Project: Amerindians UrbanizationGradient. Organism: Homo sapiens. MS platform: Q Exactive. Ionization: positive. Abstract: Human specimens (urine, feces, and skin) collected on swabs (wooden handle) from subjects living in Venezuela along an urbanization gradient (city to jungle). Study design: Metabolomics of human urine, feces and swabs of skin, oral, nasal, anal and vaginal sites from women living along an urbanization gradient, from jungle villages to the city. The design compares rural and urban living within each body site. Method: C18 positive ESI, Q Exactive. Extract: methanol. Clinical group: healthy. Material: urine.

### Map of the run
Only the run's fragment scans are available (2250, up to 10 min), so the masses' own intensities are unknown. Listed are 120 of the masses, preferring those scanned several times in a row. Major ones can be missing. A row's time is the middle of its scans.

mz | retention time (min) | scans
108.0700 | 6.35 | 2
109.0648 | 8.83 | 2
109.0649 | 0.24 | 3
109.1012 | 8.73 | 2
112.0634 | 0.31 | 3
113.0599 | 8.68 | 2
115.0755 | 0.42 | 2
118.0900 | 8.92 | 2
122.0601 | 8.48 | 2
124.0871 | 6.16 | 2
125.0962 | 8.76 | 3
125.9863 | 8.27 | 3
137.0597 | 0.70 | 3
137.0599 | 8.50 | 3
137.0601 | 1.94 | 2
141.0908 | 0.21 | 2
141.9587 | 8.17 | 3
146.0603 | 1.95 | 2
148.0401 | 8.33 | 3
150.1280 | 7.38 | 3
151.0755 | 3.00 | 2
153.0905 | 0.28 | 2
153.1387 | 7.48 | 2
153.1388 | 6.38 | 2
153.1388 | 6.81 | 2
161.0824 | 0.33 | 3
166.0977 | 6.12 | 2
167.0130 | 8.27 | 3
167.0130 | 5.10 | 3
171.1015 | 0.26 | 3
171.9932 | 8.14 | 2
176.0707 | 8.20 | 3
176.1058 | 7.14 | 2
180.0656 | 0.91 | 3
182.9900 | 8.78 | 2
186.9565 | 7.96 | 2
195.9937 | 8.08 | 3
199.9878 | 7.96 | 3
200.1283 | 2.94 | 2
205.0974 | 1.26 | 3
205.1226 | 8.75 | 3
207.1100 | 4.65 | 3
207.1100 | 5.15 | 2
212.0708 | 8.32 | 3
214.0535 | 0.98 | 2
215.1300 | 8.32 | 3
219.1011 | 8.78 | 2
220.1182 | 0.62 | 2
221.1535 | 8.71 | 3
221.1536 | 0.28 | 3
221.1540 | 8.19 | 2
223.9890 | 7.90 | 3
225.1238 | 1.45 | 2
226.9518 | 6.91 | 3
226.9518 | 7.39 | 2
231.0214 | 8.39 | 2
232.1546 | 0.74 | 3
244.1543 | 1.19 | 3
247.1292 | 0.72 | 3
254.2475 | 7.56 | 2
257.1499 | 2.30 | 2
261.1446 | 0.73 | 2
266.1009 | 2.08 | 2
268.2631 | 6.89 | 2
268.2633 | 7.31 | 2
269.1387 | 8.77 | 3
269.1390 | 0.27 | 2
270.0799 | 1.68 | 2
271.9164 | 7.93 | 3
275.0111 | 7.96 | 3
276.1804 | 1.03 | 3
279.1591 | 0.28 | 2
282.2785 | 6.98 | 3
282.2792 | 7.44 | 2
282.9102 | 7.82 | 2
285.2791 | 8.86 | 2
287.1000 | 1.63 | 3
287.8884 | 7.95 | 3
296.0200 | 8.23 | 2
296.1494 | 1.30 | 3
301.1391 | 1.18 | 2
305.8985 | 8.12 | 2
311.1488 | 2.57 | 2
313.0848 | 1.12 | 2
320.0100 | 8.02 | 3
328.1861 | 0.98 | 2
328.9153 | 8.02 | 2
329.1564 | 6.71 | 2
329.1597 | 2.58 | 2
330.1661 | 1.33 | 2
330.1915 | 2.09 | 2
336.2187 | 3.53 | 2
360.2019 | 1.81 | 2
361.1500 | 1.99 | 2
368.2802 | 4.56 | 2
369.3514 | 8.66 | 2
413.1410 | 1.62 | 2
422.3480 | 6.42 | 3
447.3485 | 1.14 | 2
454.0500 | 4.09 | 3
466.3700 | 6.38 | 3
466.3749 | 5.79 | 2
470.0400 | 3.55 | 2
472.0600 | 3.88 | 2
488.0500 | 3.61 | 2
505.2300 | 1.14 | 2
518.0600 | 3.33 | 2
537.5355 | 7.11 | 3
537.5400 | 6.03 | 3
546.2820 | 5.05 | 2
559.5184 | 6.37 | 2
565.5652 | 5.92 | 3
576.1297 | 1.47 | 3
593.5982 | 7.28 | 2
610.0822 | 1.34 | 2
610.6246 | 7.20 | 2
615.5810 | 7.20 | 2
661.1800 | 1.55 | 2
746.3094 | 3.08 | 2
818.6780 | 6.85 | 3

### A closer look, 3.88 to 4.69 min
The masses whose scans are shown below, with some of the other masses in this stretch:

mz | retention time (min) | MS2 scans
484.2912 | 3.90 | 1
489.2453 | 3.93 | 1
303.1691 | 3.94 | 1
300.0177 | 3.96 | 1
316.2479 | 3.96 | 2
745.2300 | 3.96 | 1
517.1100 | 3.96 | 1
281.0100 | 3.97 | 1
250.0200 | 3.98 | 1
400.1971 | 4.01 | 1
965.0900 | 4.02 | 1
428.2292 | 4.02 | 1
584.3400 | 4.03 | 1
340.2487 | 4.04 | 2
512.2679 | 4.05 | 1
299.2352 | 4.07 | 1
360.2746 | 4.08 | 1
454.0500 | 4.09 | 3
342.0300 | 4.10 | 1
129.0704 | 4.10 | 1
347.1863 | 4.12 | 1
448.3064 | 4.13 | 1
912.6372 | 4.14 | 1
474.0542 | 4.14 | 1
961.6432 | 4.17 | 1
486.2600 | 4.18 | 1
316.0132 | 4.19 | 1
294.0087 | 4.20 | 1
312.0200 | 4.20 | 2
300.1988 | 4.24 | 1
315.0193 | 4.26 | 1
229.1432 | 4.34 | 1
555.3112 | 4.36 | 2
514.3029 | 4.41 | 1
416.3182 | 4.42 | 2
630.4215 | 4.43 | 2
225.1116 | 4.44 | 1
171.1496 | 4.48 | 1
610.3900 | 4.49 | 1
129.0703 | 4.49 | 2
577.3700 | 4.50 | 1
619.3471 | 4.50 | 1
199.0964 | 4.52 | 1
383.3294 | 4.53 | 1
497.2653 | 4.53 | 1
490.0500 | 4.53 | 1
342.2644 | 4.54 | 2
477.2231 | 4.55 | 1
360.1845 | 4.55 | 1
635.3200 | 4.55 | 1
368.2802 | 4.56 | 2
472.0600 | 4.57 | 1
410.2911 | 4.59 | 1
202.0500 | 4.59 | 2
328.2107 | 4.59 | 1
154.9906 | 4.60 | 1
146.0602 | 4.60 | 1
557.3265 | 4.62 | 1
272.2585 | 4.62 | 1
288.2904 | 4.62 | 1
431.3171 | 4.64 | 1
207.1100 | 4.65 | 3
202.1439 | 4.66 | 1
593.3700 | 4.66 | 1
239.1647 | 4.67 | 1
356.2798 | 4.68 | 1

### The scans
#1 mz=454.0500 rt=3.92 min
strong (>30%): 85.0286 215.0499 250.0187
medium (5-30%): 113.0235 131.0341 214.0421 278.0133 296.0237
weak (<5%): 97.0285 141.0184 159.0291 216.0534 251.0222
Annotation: Ranked ion formulas (unconfirmed): C13H17N3O13P+ 0.16. Fragments with one fitting formula: 113.0235 C5H5O3+, 85.0286 C4H5O2+.

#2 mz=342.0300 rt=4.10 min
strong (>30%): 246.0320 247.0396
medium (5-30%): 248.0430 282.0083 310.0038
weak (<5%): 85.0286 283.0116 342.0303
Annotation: Likely formula C15H13Cl2NO4 ([M+H]+, ion C15H14Cl2NO4+).
Peak formulas, by exact mass:
85.0286 C4H5O2+
246.0320 C13H9ClNO2+ (loss of C2H5ClO2)
247.0396 C13H10ClNO2+•
282.0083 C13H10Cl2NO2+ (loss of C2H4O2)
310.0038 C14H10Cl2NO3+ (loss of CH4O)
342.0303 C15H14Cl2NO4+ precursor
Structure candidates for C15H13Cl2NO4 [M+H]+, most likely first:
COC(=O)Cc1cc(O)ccc1Nc1c(Cl)cc(O)cc1Cl (in silico) 0.24
something else 0.76

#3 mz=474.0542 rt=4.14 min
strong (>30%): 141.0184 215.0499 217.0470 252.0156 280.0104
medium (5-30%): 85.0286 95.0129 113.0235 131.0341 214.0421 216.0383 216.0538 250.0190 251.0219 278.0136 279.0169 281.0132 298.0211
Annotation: Precursor loses C6H8O6 to 298.0211. Fragments with one fitting formula: 113.0235 C5H5O3+, 95.0129 C5H3O2+, 85.0286 C4H5O2+.

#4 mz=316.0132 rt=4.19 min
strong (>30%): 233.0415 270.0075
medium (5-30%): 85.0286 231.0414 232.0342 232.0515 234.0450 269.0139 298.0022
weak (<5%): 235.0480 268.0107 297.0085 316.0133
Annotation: Precursor loses CH2O2 to 270.0075. Fragments with one fitting formula: 85.0286 C4H5O2+.

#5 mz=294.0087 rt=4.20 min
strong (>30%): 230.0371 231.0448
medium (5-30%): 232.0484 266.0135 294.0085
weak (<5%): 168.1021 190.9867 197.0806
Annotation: Likely formula C14H9Cl2NO2 ([M+H]+, ion C14H10Cl2NO2+).
Peak formulas, by exact mass:
230.0371 C13H9ClNO+ (loss of CHClO)
231.0448 C13H10ClNO+•
266.0135 C13H10Cl2NO+ (loss of CO)
294.0085 C14H10Cl2NO2+ precursor
Structure candidates for C14H11Cl2NO3 [M+H-H2O]+, most likely first:
4`-Hydroxy Diclofenac, O=C(O)Cc1ccccc1Nc1c(Cl)cc(O)cc1Cl 0.18
3'-hydroxydiclofenac, O=C(O)Cc1ccccc1Nc1c(Cl)ccc(O)c1Cl 0.06
5-Hydroxy Diclofenac, O=C(O)Cc1cc(O)ccc1Nc1c(Cl)cccc1Cl 0.05
something else 0.71

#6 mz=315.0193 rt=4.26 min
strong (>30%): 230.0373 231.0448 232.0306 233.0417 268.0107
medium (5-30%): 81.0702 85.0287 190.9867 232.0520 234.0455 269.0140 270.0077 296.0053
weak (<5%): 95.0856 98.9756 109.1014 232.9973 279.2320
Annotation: Fragments with one fitting formula: 85.0287 C4H5O2+, 81.0702 C6H9+.

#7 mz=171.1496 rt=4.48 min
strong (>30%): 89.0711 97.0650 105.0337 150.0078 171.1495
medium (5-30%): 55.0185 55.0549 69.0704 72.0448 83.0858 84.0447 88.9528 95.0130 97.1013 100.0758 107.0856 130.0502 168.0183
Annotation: Likely formula C9H18N2O ([M+H]+, ion C9H19N2O+). A better scan would help confirm this.
Peak formulas, by exact mass:
55.0185 C3H3O+
55.0549 C4H7+
69.0704 C5H9+
72.0448 C3H6NO+ (loss of C6H13N)
83.0858 C6H11+ (loss of C3H8N2O)
84.0447 C4H6NO+ (loss of C5H13N)
89.0711 C3H9N2O+ (loss of C6H10)
97.0650 C6H9O+ (loss of C3H10N2)
97.1013 C7H13+ (loss of C2H6N2O)
100.0758 C5H10NO+ (loss of C4H9N)
107.0856 C8H11+
171.1495 C9H19N2O+ precursor

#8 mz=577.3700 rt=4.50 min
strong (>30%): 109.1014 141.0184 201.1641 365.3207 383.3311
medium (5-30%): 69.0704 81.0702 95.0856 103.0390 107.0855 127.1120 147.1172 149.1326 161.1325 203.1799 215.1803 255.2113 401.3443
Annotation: Best ion formula, uncertain: C33H53O8+.
Peak formulas, by exact mass:
69.0704 C5H9+
81.0702 C6H9+
95.0856 C7H11+
103.0390 C4H7O3+
107.0855 C8H11+
109.1014 C8H13+
127.1120 C8H15O+
141.0184 C6H5O4+
147.1172 C11H15+
149.1326 C11H17+
161.1325 C12H17+
201.1641 C15H21+
203.1799 C15H23+
215.1803 C16H23+
255.2113 C19H27+
365.3207 C27H41+
383.3311 C27H43O+

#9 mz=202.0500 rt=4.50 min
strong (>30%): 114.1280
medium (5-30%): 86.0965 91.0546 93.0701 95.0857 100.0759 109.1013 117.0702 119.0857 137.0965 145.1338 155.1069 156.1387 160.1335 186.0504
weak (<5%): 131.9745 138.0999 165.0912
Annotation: Fragments with one fitting formula: 91.0546 C7H7+.

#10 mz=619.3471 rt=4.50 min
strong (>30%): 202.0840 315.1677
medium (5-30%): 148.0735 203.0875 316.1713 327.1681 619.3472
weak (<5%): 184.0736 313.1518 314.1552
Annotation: Likely Stercobilinogen, CCC1C(=O)NC(Cc2[nH]c(Cc3[nH]c(CC4NC(=O)C(C)C4CC)c(C)c3CCC(=O)O)c(CCC(=O)O)c2C)C1C (C33H48N4O6, [M+Na]+).
Peak formulas, by exact mass:
148.0735 C7H11NNaO+
202.0840 C10H13NNaO2+
619.3472 C33H48N4NaO6+ precursor
Structure candidates for C33H48N4O6 [M+Na]+, most likely first:
Stercobilinogen, CCC1C(=O)NC(Cc2[nH]c(Cc3[nH]c(CC4NC(=O)C(C)C4CC)c(C)c3CCC(=O)O)c(CCC(=O)O)c2C)C1C 0.77
something else 0.23

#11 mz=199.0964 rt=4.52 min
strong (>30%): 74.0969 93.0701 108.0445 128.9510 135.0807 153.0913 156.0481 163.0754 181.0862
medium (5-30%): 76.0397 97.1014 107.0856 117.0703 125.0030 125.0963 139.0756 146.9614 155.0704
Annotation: Likely formula C10H14O4 ([M+H]+, ion C10H15O4+). A better scan would help confirm this.
Peak formulas, by exact mass:
93.0701 C7H9+
97.1014 C7H13+
107.0856 C8H11+ (loss of C2H4O4)
117.0703 C9H9+
125.0963 C8H13O+ (loss of C2H2O3)
135.0807 C9H11O+ (loss of CH2O2 + H2O)
139.0756 C8H11O2+ (loss of C2H4O2)
153.0913 C9H13O2+ (loss of CH2O2)
155.0704 C8H11O3+ (loss of C2H4O)
163.0754 C10H11O2+ (loss of 2 H2O)
181.0862 C10H13O3+ (loss of H2O)

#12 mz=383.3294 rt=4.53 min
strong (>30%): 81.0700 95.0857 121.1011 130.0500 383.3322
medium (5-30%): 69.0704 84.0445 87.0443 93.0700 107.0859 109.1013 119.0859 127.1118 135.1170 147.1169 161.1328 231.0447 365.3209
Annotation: Composition C27H43O+; not identified further. A better scan would help confirm this.
Peak formulas, by exact mass:
69.0704 C5H9+
81.0700 C6H9+
93.0700 C7H9+
95.0857 C7H11+
107.0859 C8H11+
109.1013 C8H13+
119.0859 C9H11+
121.1011 C9H13+
127.1118 C8H15O+
135.1170 C10H15+
147.1169 C11H15+
161.1328 C12H17+
365.3209 C27H41+ (loss of H2O)
383.3322 C27H43O+ precursor
Structure candidates for C27H42O [M+H]+, most likely first:
7-dehydrodesmosterol, CC(C)=CCCC(C)C1CCC2C3=CC=C4CC(O)CCC4(C)C3CCC21C 0.27
CC(=CCCC(C)C1CCC2C3=CC=C4CCCCC4(C)C3CCC21C)CO 0.11
C=C(CCC=C1CCC2C3=CCC4CC(O)CCC4(C)C3CCC12C)C(C)C (in silico) 0.05
something else 0.57

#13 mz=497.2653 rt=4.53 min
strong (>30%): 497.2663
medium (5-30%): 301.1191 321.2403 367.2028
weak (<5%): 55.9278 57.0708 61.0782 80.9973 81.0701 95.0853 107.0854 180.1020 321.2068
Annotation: Likely formula C23H42N2O6S ([M+Na]+, ion C23H42N2NaO6S+). This ion alone may not settle the call.
Peak formulas, by exact mass:
57.0708 C4H9+
80.9973 C4HO2+
81.0701 C6H9+
95.0853 C7H11+
107.0854 C8H11+
180.1020 C10H14NO2+
301.1191 C11H22N2NaO4S+
321.2068 C19H29O4+
367.2028 C17H32N2NaO3S+
497.2663 C23H42N2NaO6S+ precursor

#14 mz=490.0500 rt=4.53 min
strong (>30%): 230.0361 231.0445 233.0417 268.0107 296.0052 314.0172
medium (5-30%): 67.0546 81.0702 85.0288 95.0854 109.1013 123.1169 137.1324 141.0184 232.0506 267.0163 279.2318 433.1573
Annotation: Precursor loses C6H8O6 to 314.0172. Fragments with one fitting formula: 137.1324 C10H17+, 123.1169 C9H15+, 109.1013 C8H13+, 95.0854 C7H11+, 85.0288 C4H5O2+, 81.0702 C6H9+, 67.0546 C5H7+.

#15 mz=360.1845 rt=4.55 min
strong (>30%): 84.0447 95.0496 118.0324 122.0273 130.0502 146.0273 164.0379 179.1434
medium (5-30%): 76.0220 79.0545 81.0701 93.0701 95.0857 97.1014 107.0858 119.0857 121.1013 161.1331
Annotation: Likely formula C17H29NO5S ([M+H]+, ion C17H30NO5S+).
Peak formulas, by exact mass:
76.0220 C2H6NS+
79.0545 C6H7+
81.0701 C6H9+
84.0447 C4H6NO+
93.0701 C7H9+
95.0496 C6H7O+
95.0857 C7H11+
97.1014 C7H13+
107.0858 C8H11+
118.0324 C4H8NOS+
119.0857 C9H11+
121.1013 C9H13+
122.0273 C3H8NO2S+
130.0502 C5H8NO3+
146.0273 C5H8NO2S+
161.1331 C12H17+
164.0379 C5H10NO3S+
179.1434 C12H19O+
Structure candidates for C17H29NO5S [M+H]+, most likely first:
CCCCCCCC=CC(CC(=O)O)SCC(NC(C)=O)C(=O)O (in silico) 0.10
CCCCCCCCC1OC(=O)CC1SCC(NC(C)=O)C(=O)O (in silico) 0.03
something else 0.87

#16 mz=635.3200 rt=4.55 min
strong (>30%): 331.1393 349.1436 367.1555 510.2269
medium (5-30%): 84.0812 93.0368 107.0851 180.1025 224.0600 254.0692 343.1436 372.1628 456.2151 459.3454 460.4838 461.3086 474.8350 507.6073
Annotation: Elutes with scan 10, and together they fit one molecule, C33H48N4O6, as [M+Na]+ there and [M+K]+ here. Without that clue: Fragments with one fitting formula: 107.0851 C8H11+, 84.0812 C5H10N+.

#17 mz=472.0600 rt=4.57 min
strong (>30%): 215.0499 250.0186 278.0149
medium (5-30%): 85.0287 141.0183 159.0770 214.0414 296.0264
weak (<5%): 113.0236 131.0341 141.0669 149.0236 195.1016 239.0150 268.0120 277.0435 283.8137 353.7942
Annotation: Precursor loses C6H8O6 to 296.0264. Fragments with one fitting formula: 85.0287 C4H5O2+.

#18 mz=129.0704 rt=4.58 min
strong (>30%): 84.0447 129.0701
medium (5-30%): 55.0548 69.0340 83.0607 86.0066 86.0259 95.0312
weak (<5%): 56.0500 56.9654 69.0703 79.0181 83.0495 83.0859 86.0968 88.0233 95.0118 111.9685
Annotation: Best ion formula, uncertain: C10H9+.

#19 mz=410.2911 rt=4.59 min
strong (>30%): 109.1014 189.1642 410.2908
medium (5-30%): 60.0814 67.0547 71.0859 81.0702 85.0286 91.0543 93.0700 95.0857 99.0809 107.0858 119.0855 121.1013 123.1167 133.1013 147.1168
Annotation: [M+H]+ of CAR 16:3;O, C23H39NO5 (rule-based lipid annotation).
Peak formulas, by exact mass:
60.0814 C3H10N+
67.0547 C5H7+
71.0859 C5H11+
81.0702 C6H9+
85.0286 C4H5O2+
91.0543 C7H7+
93.0700 C7H9+
95.0857 C7H11+
99.0809 C6H11O+
107.0858 C8H11+
109.1014 C8H13+
119.0855 C9H11+
121.1013 C9H13+
123.1167 C9H15+
133.1013 C10H13+
147.1168 C11H15+
189.1642 C14H21+
410.2908 C23H40NO5+ precursor

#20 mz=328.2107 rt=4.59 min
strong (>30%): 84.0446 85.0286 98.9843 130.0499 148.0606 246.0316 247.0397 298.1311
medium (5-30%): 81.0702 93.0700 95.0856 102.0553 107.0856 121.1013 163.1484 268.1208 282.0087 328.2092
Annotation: Lipid: CAR 10:2;O (C17H29NO5, [M+H]+).
Peak formulas, by exact mass:
81.0702 C6H9+
84.0446 C4H6NO+
85.0286 C4H5O2+
93.0700 C7H9+
95.0856 C7H11+
102.0553 C4H8NO2+
107.0856 C8H11+
121.1013 C9H13+
130.0499 C5H8NO3+
148.0606 C5H10NO4+
163.1484 C12H19+
328.2092 C17H30NO5+ precursor

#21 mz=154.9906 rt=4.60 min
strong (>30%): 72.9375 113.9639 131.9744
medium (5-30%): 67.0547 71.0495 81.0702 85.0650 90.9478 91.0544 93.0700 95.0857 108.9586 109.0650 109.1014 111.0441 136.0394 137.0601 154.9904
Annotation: Probably not a sample metabolite as such: iron adduct ion, FeC4H7N2O+.

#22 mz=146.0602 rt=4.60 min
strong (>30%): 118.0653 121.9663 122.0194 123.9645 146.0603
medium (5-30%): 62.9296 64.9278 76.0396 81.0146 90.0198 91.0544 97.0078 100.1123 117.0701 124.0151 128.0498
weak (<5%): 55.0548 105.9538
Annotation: Best ion formula, uncertain: C9H8NO+. Much of the strong signal is not assigned to this ion.

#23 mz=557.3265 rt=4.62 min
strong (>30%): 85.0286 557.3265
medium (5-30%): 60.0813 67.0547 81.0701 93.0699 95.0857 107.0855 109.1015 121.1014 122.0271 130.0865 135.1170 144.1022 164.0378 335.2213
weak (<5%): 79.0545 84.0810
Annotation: Ranked ion formulas (unconfirmed): C28H49N2O7S+ 0.14. Fragments with one fitting formula: 144.1022 C7H14NO2+, 135.1170 C10H15+, 130.0865 C6H12NO2+, 121.1014 C9H13+, 109.1015 C8H13+, 107.0855 C8H11+, 95.0857 C7H11+, 93.0699 C7H9+, 85.0286 C4H5O2+, 81.0701 C6H9+, 67.0547 C5H7+, 60.0813 C3H10N+.

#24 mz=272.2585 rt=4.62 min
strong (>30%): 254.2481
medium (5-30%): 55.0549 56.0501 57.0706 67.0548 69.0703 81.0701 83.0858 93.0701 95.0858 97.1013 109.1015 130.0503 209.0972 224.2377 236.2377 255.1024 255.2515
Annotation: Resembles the [M+H]+ spectrum of SPB 17:1;O2 (m/z 286.2741); the precursor differs by -CH2. So [M+H]+ of C16H33NO2. Suggests one CH2 fewer (demethylated form or lower homolog). The formula is firmer than the structure.
Peak formulas, by exact mass:
55.0549 C4H7+
56.0501 C3H6N+
57.0706 C4H9+
67.0548 C5H7+
69.0703 C5H9+
81.0701 C6H9+
83.0858 C6H11+
93.0701 C7H9+
95.0858 C7H11+
97.1013 C7H13+
109.1015 C8H13+
224.2377 C15H30N+ (loss of CH4O2)
236.2377 C16H30N+ (loss of 2 H2O)
254.2481 C16H32NO+ (loss of H2O)

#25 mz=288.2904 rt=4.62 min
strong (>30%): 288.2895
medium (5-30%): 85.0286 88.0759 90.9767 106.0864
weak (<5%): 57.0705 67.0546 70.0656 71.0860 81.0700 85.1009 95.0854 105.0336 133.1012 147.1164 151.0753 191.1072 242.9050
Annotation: Best ion formula, uncertain: C17H38NO2+.
Peak formulas, by exact mass:
57.0705 C4H9+
67.0546 C5H7+
70.0656 C4H8N+
71.0860 C5H11+
81.0700 C6H9+
85.1009 C6H13+
88.0759 C4H10NO+
95.0854 C7H11+
106.0864 C4H12NO2+
288.2895 C17H38NO2+ precursor

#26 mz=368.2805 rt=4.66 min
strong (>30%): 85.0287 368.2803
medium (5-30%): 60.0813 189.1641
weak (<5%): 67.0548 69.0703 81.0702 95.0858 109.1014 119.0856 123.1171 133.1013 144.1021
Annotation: Fragments are those of a acylcarnitine. Mass fits CAR 14:2, C21H37NO4, as [M+H]+. The chain is known only by its carbons and double bonds.
Peak formulas, by exact mass:
60.0813 C3H10N+
81.0702 C6H9+
85.0287 C4H5O2+
189.1641 C14H21+
368.2803 C21H38NO4+ precursor

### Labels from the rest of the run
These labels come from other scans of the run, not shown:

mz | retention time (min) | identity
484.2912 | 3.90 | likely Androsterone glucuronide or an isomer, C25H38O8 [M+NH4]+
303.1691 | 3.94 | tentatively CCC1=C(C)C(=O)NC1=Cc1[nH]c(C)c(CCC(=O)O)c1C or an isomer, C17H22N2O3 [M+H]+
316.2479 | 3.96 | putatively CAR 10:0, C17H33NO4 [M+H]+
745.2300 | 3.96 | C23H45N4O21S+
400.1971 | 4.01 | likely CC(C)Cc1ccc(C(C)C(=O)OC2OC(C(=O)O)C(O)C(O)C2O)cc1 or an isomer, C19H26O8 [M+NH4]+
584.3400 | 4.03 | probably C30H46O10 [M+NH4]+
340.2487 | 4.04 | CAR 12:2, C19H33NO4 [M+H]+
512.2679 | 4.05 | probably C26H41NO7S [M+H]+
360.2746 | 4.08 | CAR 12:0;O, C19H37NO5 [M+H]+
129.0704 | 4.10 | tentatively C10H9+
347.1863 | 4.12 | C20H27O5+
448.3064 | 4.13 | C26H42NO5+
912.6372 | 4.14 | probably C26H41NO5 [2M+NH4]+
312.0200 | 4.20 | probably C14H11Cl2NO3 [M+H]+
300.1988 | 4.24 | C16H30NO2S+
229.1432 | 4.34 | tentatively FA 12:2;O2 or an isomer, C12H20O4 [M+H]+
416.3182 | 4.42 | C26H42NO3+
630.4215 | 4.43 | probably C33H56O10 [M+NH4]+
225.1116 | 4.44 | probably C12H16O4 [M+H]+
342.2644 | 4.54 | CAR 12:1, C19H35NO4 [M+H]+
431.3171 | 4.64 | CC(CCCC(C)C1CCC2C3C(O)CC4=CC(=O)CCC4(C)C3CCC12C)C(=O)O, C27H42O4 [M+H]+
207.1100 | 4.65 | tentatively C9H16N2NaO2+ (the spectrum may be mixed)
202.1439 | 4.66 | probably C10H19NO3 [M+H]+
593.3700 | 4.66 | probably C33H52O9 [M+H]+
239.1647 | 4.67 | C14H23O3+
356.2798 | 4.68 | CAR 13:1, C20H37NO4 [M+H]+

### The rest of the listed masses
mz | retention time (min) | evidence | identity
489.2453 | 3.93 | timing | probably [M+Na]+ of the molecule that gives 484.2912 (likely Androsterone glucuronide or an isomer)
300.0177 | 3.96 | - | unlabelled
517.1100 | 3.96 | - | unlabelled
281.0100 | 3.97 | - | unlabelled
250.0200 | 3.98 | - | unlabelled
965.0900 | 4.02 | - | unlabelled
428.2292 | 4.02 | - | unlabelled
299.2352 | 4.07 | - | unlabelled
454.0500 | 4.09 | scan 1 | unlabelled
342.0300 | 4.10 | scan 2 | probably C15H13Cl2NO4 [M+H]+
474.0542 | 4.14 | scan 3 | unlabelled
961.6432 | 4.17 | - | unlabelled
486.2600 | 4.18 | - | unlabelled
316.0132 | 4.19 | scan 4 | unlabelled
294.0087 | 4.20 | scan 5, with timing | probably [M+H-H2O]+ of the molecule that gives 312.0200 (C14H11Cl2NO3)
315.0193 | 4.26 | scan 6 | unlabelled
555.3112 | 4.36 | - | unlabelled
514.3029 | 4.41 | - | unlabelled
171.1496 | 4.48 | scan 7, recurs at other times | probably C9H18N2O [M+H]+ (perhaps background, or a peak's tail)
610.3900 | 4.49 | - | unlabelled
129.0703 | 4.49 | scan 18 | tentatively C10H9+
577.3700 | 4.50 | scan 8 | tentatively C33H53O8+
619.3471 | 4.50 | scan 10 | likely Stercobilinogen, C33H48N4O6 [M+Na]+
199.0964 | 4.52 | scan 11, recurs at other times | probably C10H14O4 [M+H]+ (perhaps background, or a peak's tail)
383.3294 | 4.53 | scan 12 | probably C27H43O+
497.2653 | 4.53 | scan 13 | probably C23H42N2O6S [M+Na]+
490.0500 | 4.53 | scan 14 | unlabelled
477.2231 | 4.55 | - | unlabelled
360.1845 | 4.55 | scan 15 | probably C17H29NO5S [M+H]+
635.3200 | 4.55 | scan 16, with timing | probably [M+K]+ of the molecule that gives 619.3471 (likely Stercobilinogen)
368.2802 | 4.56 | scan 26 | CAR 14:2, C21H37NO4 [M+H]+
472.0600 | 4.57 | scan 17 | unlabelled
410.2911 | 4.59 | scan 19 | CAR 16:3;O, C23H39NO5 [M+H]+
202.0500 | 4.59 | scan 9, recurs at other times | unlabelled (perhaps background, or a peak's tail)
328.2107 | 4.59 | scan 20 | CAR 10:2;O, C17H29NO5 [M+H]+
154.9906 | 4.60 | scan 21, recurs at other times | probably an iron adduct ion (perhaps background, or a peak's tail)
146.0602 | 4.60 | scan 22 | tentatively C9H8NO+ (the spectrum may be mixed)
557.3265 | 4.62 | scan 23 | unlabelled
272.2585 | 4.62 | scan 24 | probably C16H33NO2 [M+H]+
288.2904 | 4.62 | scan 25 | tentatively C17H38NO2+

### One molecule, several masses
- At 3.90 min, 2 masses probably come from one molecule, likely Androsterone glucuronide or an isomer (C25H38O8): 484.2912 [M+NH4]+ and 489.2453 [M+Na]+.
- At 4.20 min, 2 masses probably come from one molecule, C14H11Cl2NO3: 312.0200 [M+H]+ and 294.0087 [M+H-H2O]+.
- At 4.50 min, 2 masses probably come from one molecule, likely Stercobilinogen (C33H48N4O6): 619.3471 [M+Na]+ and 635.3200 [M+K]+.